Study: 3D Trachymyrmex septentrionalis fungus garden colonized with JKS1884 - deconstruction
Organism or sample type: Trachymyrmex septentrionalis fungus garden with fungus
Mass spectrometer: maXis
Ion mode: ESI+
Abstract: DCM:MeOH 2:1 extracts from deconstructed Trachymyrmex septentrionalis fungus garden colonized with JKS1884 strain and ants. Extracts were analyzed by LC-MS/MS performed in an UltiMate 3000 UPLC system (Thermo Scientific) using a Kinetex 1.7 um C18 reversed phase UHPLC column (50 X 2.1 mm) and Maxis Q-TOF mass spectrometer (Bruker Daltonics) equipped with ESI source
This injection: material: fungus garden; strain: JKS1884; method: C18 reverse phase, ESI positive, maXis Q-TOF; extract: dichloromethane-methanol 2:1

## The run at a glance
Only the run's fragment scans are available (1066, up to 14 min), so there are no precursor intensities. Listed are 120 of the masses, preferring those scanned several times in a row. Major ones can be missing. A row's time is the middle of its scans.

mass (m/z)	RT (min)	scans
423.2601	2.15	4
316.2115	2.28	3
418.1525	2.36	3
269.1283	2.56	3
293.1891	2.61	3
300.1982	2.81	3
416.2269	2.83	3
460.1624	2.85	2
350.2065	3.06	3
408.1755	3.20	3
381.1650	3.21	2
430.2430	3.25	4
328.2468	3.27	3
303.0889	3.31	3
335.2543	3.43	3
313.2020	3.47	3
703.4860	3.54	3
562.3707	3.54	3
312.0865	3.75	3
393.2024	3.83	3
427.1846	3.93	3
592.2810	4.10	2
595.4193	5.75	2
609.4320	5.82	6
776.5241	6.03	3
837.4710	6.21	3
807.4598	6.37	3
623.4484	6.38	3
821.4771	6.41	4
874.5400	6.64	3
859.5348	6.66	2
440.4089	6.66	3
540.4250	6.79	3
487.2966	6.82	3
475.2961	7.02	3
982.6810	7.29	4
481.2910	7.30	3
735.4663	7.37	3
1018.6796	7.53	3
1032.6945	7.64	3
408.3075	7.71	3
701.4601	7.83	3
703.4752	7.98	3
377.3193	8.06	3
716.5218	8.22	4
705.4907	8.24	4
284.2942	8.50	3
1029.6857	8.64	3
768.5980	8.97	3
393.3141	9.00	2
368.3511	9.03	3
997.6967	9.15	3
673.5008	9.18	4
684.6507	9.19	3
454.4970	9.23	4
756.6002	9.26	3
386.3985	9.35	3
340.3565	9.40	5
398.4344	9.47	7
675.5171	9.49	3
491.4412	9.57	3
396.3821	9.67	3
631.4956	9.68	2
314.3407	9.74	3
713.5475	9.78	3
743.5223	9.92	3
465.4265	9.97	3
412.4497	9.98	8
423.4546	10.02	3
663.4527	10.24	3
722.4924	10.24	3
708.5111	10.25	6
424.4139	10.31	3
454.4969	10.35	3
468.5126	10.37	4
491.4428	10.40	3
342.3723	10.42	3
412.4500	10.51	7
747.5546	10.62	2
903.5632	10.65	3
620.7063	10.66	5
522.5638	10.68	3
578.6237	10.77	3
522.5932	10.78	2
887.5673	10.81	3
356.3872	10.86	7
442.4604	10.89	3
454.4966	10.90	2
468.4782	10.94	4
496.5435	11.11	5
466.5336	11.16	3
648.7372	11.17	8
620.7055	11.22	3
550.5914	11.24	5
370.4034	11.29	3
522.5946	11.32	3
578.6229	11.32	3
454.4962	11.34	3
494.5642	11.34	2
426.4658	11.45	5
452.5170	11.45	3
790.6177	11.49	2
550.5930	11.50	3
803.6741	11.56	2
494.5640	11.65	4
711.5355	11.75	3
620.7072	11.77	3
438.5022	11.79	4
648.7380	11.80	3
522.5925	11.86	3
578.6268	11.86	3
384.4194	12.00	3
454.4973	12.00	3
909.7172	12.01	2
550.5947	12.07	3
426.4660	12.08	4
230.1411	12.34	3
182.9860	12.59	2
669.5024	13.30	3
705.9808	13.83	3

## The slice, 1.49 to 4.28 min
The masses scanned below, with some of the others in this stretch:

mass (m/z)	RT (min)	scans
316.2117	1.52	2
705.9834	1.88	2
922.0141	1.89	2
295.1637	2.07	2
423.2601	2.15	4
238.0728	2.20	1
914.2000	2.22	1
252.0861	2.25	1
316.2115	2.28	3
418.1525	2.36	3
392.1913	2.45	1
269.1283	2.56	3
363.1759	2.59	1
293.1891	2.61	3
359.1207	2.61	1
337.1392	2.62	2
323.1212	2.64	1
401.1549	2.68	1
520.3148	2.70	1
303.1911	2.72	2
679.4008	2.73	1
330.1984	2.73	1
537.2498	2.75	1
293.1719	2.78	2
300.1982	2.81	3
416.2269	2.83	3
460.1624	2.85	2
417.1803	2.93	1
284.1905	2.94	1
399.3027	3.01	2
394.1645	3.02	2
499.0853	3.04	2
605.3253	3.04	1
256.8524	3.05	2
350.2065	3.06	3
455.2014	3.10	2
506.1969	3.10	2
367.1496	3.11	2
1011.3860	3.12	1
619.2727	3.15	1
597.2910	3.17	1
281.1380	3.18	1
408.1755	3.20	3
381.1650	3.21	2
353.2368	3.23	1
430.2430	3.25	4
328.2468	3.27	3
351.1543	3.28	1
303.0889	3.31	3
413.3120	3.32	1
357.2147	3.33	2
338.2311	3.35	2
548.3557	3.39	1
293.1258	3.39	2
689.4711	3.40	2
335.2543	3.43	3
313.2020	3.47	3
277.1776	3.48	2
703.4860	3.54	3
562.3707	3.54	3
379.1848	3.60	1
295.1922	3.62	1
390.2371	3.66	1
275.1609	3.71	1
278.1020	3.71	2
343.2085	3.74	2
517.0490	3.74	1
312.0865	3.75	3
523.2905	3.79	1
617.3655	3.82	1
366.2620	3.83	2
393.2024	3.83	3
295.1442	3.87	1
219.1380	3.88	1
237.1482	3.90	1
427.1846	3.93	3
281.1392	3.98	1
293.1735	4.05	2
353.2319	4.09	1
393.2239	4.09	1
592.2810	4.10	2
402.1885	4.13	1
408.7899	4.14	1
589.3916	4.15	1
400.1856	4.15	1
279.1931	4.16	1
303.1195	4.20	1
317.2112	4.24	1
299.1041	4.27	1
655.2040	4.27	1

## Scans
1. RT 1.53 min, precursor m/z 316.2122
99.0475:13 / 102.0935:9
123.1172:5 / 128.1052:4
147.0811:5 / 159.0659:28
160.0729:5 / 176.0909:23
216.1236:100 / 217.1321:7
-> Tentatively COC(=O)CCC(=O)OCCN1C(C)(C)CC(O)CC1(C)C (C16H29NO5, [M+H]+). A better scan would help confirm this.
Structure candidates for C16H29NO5 [M+H]+, most likely first: COC(=O)CCC(=O)OCCN1C(C)(C)CC(O)CC1(C)C 56%; other 44%
Peak assignments: 123.1172: C9H15+; 147.0811: C10H11O+; 159.0659: C7H11O4+; 216.1236: C10H18NO4+

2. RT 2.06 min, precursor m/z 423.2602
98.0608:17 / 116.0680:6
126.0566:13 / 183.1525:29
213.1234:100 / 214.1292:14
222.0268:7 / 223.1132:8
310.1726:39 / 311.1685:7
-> C21H35N4O5+; most likely C21H34N4O5 as [M+H]+. No structure assigned. Likely class: Polypeptides. A better scan would help confirm this.
Structure candidates for C21H34N4O5 [M+H]+, most likely first: CC(C)CC(N)C(=O)N1CCCC1C(=O)N1CCCC1C(=O)N1CCCC1C(=O)O (in silico) 11%; CCC(C)C(N)C(=O)N1CCCC1C(=O)N1CCCC1C(=O)N1CCCC1C(=O)O (in silico) 8%; other 81%
Peak assignments: 98.0608: C5H8NO+; 213.1234: C10H17N2O3+; 223.1132: C16H15O+

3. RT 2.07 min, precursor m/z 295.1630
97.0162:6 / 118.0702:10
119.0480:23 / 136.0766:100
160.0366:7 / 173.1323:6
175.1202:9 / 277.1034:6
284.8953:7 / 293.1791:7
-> C15H23N2O4+; most likely C15H22N2O4 as [M+H]+. No structure assigned. Likely class: Carboxylic acids and derivatives. A better scan would help confirm this.
Peak assignments: 136.0766: C8H10NO+; 173.1323: C13H17+

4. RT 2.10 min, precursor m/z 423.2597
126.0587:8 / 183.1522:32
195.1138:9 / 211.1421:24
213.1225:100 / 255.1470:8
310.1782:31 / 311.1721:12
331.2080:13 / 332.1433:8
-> C21H35N4O5+; most likely C21H34N4O5 as [M+H]+. No structure assigned.
Structure candidates for C21H34N4O5 [M+H]+, most likely first: CCC(C)C(N)C(=O)N1CCCC1C(=O)N1CCCC1C(=O)N1CCCC1C(=O)O (in silico) 5%; CC(C)CC(N)C(=O)N1CCCC1C(=O)N1CCCC1C(=O)N1CCCC1C(=O)O (in silico) 4%; CCC(C)C(NC(=O)C1CCCN1)C(=O)N1CCCC1C(=O)N1CCCC1C(=O)O (in silico) 3%; CC(C)CC(NC(=O)C1CCCN1)C(=O)N1CCCC1C(=O)N1CCCC1C(=O)O (in silico) 3%; other 85%
Peak assignments: 195.1138: C10H15N2O2+; 213.1225: C10H17N2O3+; 311.1721: C14H23N4O4+

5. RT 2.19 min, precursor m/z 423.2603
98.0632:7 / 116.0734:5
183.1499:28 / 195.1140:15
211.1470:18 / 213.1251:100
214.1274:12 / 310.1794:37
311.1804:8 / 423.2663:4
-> C21H35N4O5+; most likely C21H34N4O5 as [M+H]+. No structure assigned. Likely class: Polypeptides.
Structure candidates for C21H34N4O5 [M+H]+, most likely first: CC(C)CC(N)C(=O)N1CCCC1C(=O)N1CCCC1C(=O)N1CCCC1C(=O)O (in silico) 12%; CCC(C)C(N)C(=O)N1CCCC1C(=O)N1CCCC1C(=O)N1CCCC1C(=O)O (in silico) 9%; other 79%
Peak assignments: 183.1499: C10H19N2O+; 195.1140: C10H15N2O2+; 213.1251: C13H15N3+•; 310.1794: C20H24NO2+

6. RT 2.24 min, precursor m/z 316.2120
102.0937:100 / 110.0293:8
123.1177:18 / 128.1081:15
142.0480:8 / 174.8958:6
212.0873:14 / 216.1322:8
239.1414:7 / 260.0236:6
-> Ion formula probably C16H30NO5+. A better scan would help confirm this. Much of the strong signal is not assigned to this ion.

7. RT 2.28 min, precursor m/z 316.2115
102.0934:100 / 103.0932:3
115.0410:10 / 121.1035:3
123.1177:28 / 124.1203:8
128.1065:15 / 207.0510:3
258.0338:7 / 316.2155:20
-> The ion is C16H30NO5+. A better scan would help confirm this. Much of the strong signal is not assigned to this ion.

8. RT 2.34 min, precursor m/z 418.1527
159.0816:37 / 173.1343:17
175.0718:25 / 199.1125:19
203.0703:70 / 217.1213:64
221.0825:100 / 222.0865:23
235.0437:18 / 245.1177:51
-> Not annotated.

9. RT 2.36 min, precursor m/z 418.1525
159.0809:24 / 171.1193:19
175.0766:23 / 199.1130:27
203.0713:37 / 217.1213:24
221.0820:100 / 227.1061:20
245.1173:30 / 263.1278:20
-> No annotation.

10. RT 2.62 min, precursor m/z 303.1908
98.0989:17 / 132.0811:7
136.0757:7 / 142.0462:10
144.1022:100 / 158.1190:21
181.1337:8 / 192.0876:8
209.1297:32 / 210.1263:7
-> C14H27N2O5+; most likely C14H26N2O5 as [M+H]+. No structure assigned. A better scan would help confirm this.
Peak assignments: 132.0811: C9H10N+; 136.0757: C8H10NO+; 144.1022: C7H14NO2+; 181.1337: C10H17N2O+; 192.0876: C7H14NO5+; 209.1297: C11H17N2O2+

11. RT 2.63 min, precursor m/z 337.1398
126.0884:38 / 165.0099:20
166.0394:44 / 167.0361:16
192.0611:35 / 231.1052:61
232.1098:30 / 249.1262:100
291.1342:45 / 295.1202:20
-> The ion is C16H21N2O6+. A better scan would help confirm this. Much of the strong signal is not assigned to this ion.

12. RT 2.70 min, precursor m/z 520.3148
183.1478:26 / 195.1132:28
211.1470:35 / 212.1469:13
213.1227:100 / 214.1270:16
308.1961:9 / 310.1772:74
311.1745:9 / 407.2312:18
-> C26H42N5O6+; most likely C26H41N5O6 as [M+H]+. No structure assigned.
Structure candidates for C26H41N5O6 [M+H]+, most likely first: CCC(C)C(N)C(=O)N1CCCC1C(=O)N1CCCC1C(=O)N1CCCC1C(=O)N1CCCC1C(=O)O (in silico) 12%; CC(C)CC(N)C(=O)N1CCCC1C(=O)N1CCCC1C(=O)N1CCCC1C(=O)N1CCCC1C(=O)O (in silico) 8%; other 80%
Peak assignments: 195.1132: C10H15N2O2+; 213.1227: C10H17N2O3+; 308.1961: C16H26N3O3+; 310.1772: C15H24N3O4+

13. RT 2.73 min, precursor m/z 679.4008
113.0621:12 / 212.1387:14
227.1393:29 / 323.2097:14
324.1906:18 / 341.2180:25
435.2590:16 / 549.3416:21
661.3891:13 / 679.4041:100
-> No annotation.

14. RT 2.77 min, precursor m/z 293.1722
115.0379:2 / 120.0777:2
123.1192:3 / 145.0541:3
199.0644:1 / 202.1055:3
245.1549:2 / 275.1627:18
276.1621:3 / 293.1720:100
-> The ion is C15H26NaO4+. A better scan would help confirm this.
Peak assignments: 275.1627: C15H24NaO3+ (H2O lost); 293.1720: C15H26NaO4+ (precursor)

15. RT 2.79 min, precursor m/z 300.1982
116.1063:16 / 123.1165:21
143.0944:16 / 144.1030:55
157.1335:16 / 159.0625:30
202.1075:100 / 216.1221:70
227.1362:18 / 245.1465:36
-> Fragments with one fitting formula: 123.1165 C9H15+.

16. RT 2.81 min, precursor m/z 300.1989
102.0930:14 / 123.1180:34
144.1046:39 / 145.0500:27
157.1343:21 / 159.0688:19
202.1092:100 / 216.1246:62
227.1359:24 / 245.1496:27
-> Not annotated.

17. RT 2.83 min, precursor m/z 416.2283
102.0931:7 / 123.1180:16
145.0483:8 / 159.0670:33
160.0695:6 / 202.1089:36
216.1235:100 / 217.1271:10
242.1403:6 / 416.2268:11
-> C20H34NO8+; most likely C20H33NO8 as [M+H]+. No structure assigned. A better scan would help confirm this.
Peak assignments: 159.0670: C10H9NO+•; 216.1235: C10H18NO4+; 242.1403: C12H20NO4+; 416.2268: C20H34NO8+ (precursor)

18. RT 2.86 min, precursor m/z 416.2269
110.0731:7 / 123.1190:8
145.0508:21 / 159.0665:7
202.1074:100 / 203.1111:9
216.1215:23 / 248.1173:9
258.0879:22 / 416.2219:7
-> C20H34NO8+; most likely C20H33NO8 as [M+H]+. No structure assigned. A better scan would help confirm this.
Peak assignments: 202.1074: C9H16NO4+

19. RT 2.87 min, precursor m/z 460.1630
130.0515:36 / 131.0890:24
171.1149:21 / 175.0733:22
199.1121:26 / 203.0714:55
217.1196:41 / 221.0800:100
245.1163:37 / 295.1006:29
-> Ion formula probably C20H30NO9S+.
Peak assignments: 131.0890: C7H15S+; 199.1121: C14H15O+; 203.0714: C12H11O3+; 221.0800: C12H13O4+; 245.1163: C15H17O3+; 295.1006: C15H19O4S+

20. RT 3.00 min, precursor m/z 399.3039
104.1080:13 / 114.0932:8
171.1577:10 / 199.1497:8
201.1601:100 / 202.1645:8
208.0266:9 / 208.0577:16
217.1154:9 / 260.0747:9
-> Fragments with one fitting formula: 104.1080 C5H14NO+.

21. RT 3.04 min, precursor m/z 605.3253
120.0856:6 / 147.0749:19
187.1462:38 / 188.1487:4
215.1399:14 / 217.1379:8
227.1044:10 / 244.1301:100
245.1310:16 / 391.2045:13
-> C29H45N6O8+; most likely C29H44N6O8 as [M+H]+. No structure assigned. Likely class: Polypeptides.
Peak assignments: 215.1399: C10H19N2O3+; 227.1044: C11H11N6+; 244.1301: C10H18N3O4+; 391.2045: C15H29N5O7+•

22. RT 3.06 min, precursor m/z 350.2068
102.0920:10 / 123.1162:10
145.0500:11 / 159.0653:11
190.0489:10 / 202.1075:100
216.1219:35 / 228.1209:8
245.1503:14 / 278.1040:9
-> Ion formula probably C18H28N3O4+. A better scan would help confirm this.
Peak assignments: 102.0920: C5H12NO+; 123.1162: C9H15+; 145.0500: C6H9O4+; 159.0653: C7H11O4+; 202.1075: C9H16NO4+; 245.1503: C11H21N2O4+

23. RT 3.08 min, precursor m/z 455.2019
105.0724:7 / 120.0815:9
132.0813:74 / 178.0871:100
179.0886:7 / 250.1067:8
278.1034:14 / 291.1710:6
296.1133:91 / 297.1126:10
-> Fragments with one fitting formula: 132.0813 C9H10N+, 120.0815 C8H10N+.

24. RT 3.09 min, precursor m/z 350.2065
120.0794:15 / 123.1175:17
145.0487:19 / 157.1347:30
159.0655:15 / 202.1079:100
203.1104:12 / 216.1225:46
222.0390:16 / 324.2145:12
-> Ion formula probably C18H28N3O4+. A better scan would help confirm this.
Peak assignments: 123.1175: C9H15+; 159.0655: C7H11O4+; 202.1079: C9H16NO4+; 216.1225: C10H18NO4+

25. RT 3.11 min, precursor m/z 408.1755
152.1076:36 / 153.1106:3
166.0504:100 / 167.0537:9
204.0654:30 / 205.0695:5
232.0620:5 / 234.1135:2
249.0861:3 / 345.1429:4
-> Ion formula probably C19H26N3O7+.
Peak assignments: 152.1076: C9H14NO+; 166.0504: C8H8NO3+; 204.0654: C11H10NO3+

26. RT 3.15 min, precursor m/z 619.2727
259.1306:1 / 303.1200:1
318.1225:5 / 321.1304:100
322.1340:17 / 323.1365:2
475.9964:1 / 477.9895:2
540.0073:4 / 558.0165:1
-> The ion is C30H44NaO12+.
Peak assignments: 321.1304: C15H22NaO6+

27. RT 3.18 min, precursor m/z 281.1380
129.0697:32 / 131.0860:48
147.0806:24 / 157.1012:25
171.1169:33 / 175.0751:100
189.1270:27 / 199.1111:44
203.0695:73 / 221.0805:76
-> The ion is C15H21O5+. Likely class: Prenol lipids.
Peak assignments: 129.0697: C10H9+; 131.0860: C10H11+; 147.0806: C10H11O+; 157.1012: C12H13+; 171.1169: C13H15+; 175.0751: C11H11O2+; 189.1270: C13H17O+ (C2H4O4 lost); 199.1111: C14H15O+; 203.0695: C12H11O3+; 221.0805: C12H13O4+ (C3H8O lost)

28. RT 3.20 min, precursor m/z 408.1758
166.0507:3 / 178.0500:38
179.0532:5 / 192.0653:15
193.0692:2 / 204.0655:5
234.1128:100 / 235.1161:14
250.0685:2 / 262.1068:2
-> C19H26N3O7+; most likely C19H25N3O7 as [M+H]+. No structure assigned. Likely class: Carboxylic acids and derivatives.
Structure candidates for C19H25N3O7 [M+H]+, most likely first: CC(C)CC(C(=O)NC(CCC(N)=O)C(=O)O)N1Cc2c(O)cc(O)cc2C1=O (in silico) 12%; CCC(C)C(C(=O)NC(CCC(N)=O)C(=O)O)N1Cc2c(O)cc(O)cc2C1=O (in silico) 3%; other 85%
Peak assignments: 178.0500: C9H8NO3+; 192.0653: C10H10NO3+; 204.0655: C11H10NO3+; 234.1128: C13H16NO3+

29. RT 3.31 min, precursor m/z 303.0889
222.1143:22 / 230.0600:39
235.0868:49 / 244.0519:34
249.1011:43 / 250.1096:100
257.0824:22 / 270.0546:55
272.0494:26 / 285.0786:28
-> Best formula C16H15ClN2O2 as [M+H]+; not identified further.
Peak assignments: 222.1143: C15H14N2+•; 230.0600: C13H11ClN2+•; 235.0868: C15H11N2O+; 244.0519: C14H11ClNO+ (C2H5NO lost); 249.1011: C16H13N2O+; 250.1096: C16H14N2O+•; 270.0546: C15H11ClN2O+•; 285.0786: C16H14ClN2O+ (H2O lost)

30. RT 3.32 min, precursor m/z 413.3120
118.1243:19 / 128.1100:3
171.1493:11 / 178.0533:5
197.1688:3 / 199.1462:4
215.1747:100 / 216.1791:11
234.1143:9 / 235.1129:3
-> C21H41N4O4+; most likely C21H40N4O4 as [M+H]+. No structure assigned.
Peak assignments: 171.1493: C9H19N2O+; 215.1747: C11H23N2O2+

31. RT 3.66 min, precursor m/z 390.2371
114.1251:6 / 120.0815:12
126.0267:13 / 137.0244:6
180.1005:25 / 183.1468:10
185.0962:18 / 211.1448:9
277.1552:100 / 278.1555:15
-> C21H32N3O4+; most likely C21H31N3O4 as [M+H]+. No structure assigned.
Structure candidates for C21H31N3O4 [M+H]+, most likely first: COC(=O)C(Cc1ccccc1)NC(=O)C1CCCN1C(=O)C(N)CC(C)C (in silico) 6%; CCC(C)C(N)C(=O)N1CCCC1C(=O)NC(Cc1ccccc1)C(=O)OC (in silico) 6%; other 88%
Peak assignments: 120.0815: C8H10N+; 137.0244: C7H5O3+; 185.0962: C13H13O+; 211.1448: C11H19N2O2+; 277.1552: C15H21N2O3+; 278.1555: C19H20NO+

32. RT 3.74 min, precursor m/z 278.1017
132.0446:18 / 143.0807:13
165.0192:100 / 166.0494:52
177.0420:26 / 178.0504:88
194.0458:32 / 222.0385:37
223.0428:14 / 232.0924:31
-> The ion is C14H16NO5+.
Peak assignments: 132.0446: C8H6NO+; 165.0192: C8H5O4+; 166.0494: C8H8NO3+; 177.0420: C9H7NO3+•; 178.0504: C9H8NO3+; 194.0458: C9H8NO4+ (C5H8O lost)

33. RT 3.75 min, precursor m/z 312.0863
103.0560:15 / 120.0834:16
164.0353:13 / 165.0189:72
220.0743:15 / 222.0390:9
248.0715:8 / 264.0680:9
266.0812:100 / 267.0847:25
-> C17H14NO5+; most likely C17H13NO5 as [M+H]+. No structure assigned.
Peak assignments: 164.0353: C8H6NO3+; 165.0189: C8H5O4+; 222.0390: C10H8NO5+ (C7H6 lost); 248.0715: C16H10NO2+ (CH2O2 + H2O lost); 266.0812: C16H12NO3+ (CH2O2 lost)

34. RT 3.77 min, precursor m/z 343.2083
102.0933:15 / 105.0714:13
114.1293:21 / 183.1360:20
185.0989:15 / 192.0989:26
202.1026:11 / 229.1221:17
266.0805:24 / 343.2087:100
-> Ion formula probably C16H32NaO6+. A better scan would help confirm this.

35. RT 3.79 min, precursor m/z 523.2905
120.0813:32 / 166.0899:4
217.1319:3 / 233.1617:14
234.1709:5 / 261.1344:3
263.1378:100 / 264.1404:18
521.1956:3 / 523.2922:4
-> The ion is C29H39N4O5+.
Peak assignments: 120.0813: C8H10N+; 233.1617: C9H21N4O3+; 234.1709: C11H24NO4+; 263.1378: C14H19N2O3+; 523.2922: C29H39N4O5+ (precursor)

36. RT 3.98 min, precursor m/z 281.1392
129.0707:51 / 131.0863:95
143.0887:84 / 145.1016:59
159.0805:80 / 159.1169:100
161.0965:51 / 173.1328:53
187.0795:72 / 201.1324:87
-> Ion formula probably C15H21O5+. A better scan would help confirm this. Much of the strong signal is not assigned to this ion.

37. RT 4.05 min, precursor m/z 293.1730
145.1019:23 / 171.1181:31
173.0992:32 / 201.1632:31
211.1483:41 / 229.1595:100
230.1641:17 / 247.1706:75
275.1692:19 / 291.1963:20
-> C17H25O4+; most likely C17H24O4 as [M+H]+. No structure assigned. A better scan would help confirm this.
Structure candidates for C17H24O4 [M+H]+, most likely first: Aquilarabietic acid K, CC1(C(=O)O)CCCC2(C)C3CCC(=O)CC3C(=O)CC12 29%; CC1(C(=O)O)CCCC2(C)C1CCC13OC1C(=O)CCC23 4%; CC1(C(=O)O)CCCC2(C)C1CCC1=CC(=O)CCC12O 3%; other 64%
Peak assignments: 145.1019: C11H13+; 201.1632: C15H21+ (C2H4O4 lost); 211.1483: C16H19+; 229.1595: C16H21O+ (CH2O2 + H2O lost); 247.1706: C16H23O2+ (CH2O2 lost)

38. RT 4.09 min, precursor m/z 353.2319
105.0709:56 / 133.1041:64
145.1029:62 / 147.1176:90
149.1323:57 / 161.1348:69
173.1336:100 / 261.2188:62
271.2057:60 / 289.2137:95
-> The ion is C20H33O5+. A better scan would help confirm this.

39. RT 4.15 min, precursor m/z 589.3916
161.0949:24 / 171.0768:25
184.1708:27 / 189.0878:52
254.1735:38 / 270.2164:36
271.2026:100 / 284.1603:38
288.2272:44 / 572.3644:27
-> C27H53N6O8+; most likely C27H52N6O8 as [M+H]+. No structure assigned. Likely class: Carboxylic acids and derivatives.
Peak assignments: 161.0949: C9H11N3+•; 171.0768: C7H11N2O3+; 184.1708: C11H22NO+; 254.1735: C12H22N4O2+•; 271.2026: C14H27N2O3+; 284.1603: C13H22N3O4+; 572.3644: C27H50N5O8+ (NH3 lost)

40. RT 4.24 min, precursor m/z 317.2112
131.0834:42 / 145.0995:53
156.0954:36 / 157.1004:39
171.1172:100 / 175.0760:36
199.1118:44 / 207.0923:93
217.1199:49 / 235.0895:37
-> Ion formula probably C20H29O3+. Much of the strong signal is not assigned to this ion.

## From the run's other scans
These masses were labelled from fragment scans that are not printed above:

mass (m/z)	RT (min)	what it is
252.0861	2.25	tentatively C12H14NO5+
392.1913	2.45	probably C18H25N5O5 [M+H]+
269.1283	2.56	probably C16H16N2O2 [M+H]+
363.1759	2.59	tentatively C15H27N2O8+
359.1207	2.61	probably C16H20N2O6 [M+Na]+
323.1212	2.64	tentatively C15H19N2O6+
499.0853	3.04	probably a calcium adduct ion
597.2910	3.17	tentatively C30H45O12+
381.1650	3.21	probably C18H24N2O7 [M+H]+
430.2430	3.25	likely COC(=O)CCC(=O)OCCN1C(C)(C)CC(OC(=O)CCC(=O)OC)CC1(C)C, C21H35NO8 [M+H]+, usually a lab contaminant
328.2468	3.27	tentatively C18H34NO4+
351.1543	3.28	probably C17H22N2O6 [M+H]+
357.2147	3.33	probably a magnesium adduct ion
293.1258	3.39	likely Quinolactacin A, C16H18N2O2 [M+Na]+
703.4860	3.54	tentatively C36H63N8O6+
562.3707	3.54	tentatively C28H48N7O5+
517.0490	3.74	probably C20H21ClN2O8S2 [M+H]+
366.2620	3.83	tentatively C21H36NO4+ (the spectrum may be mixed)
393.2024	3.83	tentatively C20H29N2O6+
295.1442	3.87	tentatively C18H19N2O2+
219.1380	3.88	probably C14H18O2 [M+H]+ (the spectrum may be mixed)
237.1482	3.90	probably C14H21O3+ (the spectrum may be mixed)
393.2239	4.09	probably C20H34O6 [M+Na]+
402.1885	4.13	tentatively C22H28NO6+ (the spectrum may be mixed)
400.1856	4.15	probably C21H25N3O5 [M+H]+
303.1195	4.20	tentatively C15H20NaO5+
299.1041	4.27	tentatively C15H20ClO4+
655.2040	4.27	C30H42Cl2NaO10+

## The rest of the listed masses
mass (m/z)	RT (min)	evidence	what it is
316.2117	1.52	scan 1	tentatively COC(=O)CCC(=O)OCCN1C(C)(C)CC(O)CC1(C)C, C16H29NO5 [M+H]+, usually a lab contaminant
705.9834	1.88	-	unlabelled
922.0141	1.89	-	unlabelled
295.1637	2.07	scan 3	probably C15H22N2O4 [M+H]+
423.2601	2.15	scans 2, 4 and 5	probably C21H34N4O5 [M+H]+
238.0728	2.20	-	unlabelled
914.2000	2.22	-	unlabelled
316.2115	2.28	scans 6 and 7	tentatively C16H30NO5+ (the spectrum may be mixed)
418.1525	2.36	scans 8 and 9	unlabelled
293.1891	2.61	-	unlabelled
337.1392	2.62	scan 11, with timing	probably [M+H]+ of the molecule that gives 359.1207 (C16H20N2O6)
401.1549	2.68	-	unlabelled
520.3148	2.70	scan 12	probably C26H41N5O6 [M+H]+
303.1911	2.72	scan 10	probably C14H26N2O5 [M+H]+
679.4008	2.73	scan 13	unlabelled
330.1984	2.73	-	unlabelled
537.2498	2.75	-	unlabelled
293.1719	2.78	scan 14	probably C15H26NaO4+
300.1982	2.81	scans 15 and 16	unlabelled
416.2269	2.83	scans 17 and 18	probably C20H33NO8 [M+H]+
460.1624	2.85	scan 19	tentatively C20H30NO9S+
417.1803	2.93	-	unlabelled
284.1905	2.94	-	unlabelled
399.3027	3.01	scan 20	unlabelled
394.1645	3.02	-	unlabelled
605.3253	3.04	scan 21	probably C29H44N6O8 [M+H]+
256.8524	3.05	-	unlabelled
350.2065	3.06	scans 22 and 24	tentatively C18H28N3O4+
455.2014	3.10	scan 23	unlabelled
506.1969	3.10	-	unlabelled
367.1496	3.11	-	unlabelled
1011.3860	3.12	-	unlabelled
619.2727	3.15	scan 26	C30H44NaO12+
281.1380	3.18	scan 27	C15H21O5+
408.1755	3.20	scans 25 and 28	probably C19H25N3O7 [M+H]+
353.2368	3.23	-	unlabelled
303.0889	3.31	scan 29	probably C16H15ClN2O2 [M+H]+
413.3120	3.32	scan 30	probably C21H40N4O4 [M+H]+
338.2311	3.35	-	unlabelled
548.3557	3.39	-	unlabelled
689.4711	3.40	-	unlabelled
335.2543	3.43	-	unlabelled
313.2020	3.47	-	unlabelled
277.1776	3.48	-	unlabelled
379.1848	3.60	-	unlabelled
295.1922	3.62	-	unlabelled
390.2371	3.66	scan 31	probably C21H31N3O4 [M+H]+
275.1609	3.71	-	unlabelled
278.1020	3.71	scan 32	C14H16NO5+
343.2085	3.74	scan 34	tentatively C16H32NaO6+
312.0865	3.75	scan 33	probably C17H13NO5 [M+H]+
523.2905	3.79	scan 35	C29H39N4O5+
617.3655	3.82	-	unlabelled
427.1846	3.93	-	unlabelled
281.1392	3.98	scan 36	tentatively C15H21O5+ (the spectrum may be mixed)
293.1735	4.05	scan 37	probably C17H24O4 [M+H]+
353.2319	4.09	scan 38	probably C20H33O5+
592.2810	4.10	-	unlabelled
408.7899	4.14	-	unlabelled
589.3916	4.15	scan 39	probably C27H52N6O8 [M+H]+
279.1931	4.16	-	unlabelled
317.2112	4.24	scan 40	tentatively C20H29O3+ (the spectrum may be mixed)

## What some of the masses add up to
- At 2.61 min, 2 masses probably come from one molecule, C16H20N2O6: 359.1207 [M+Na]+ and 337.1392 [M+H]+.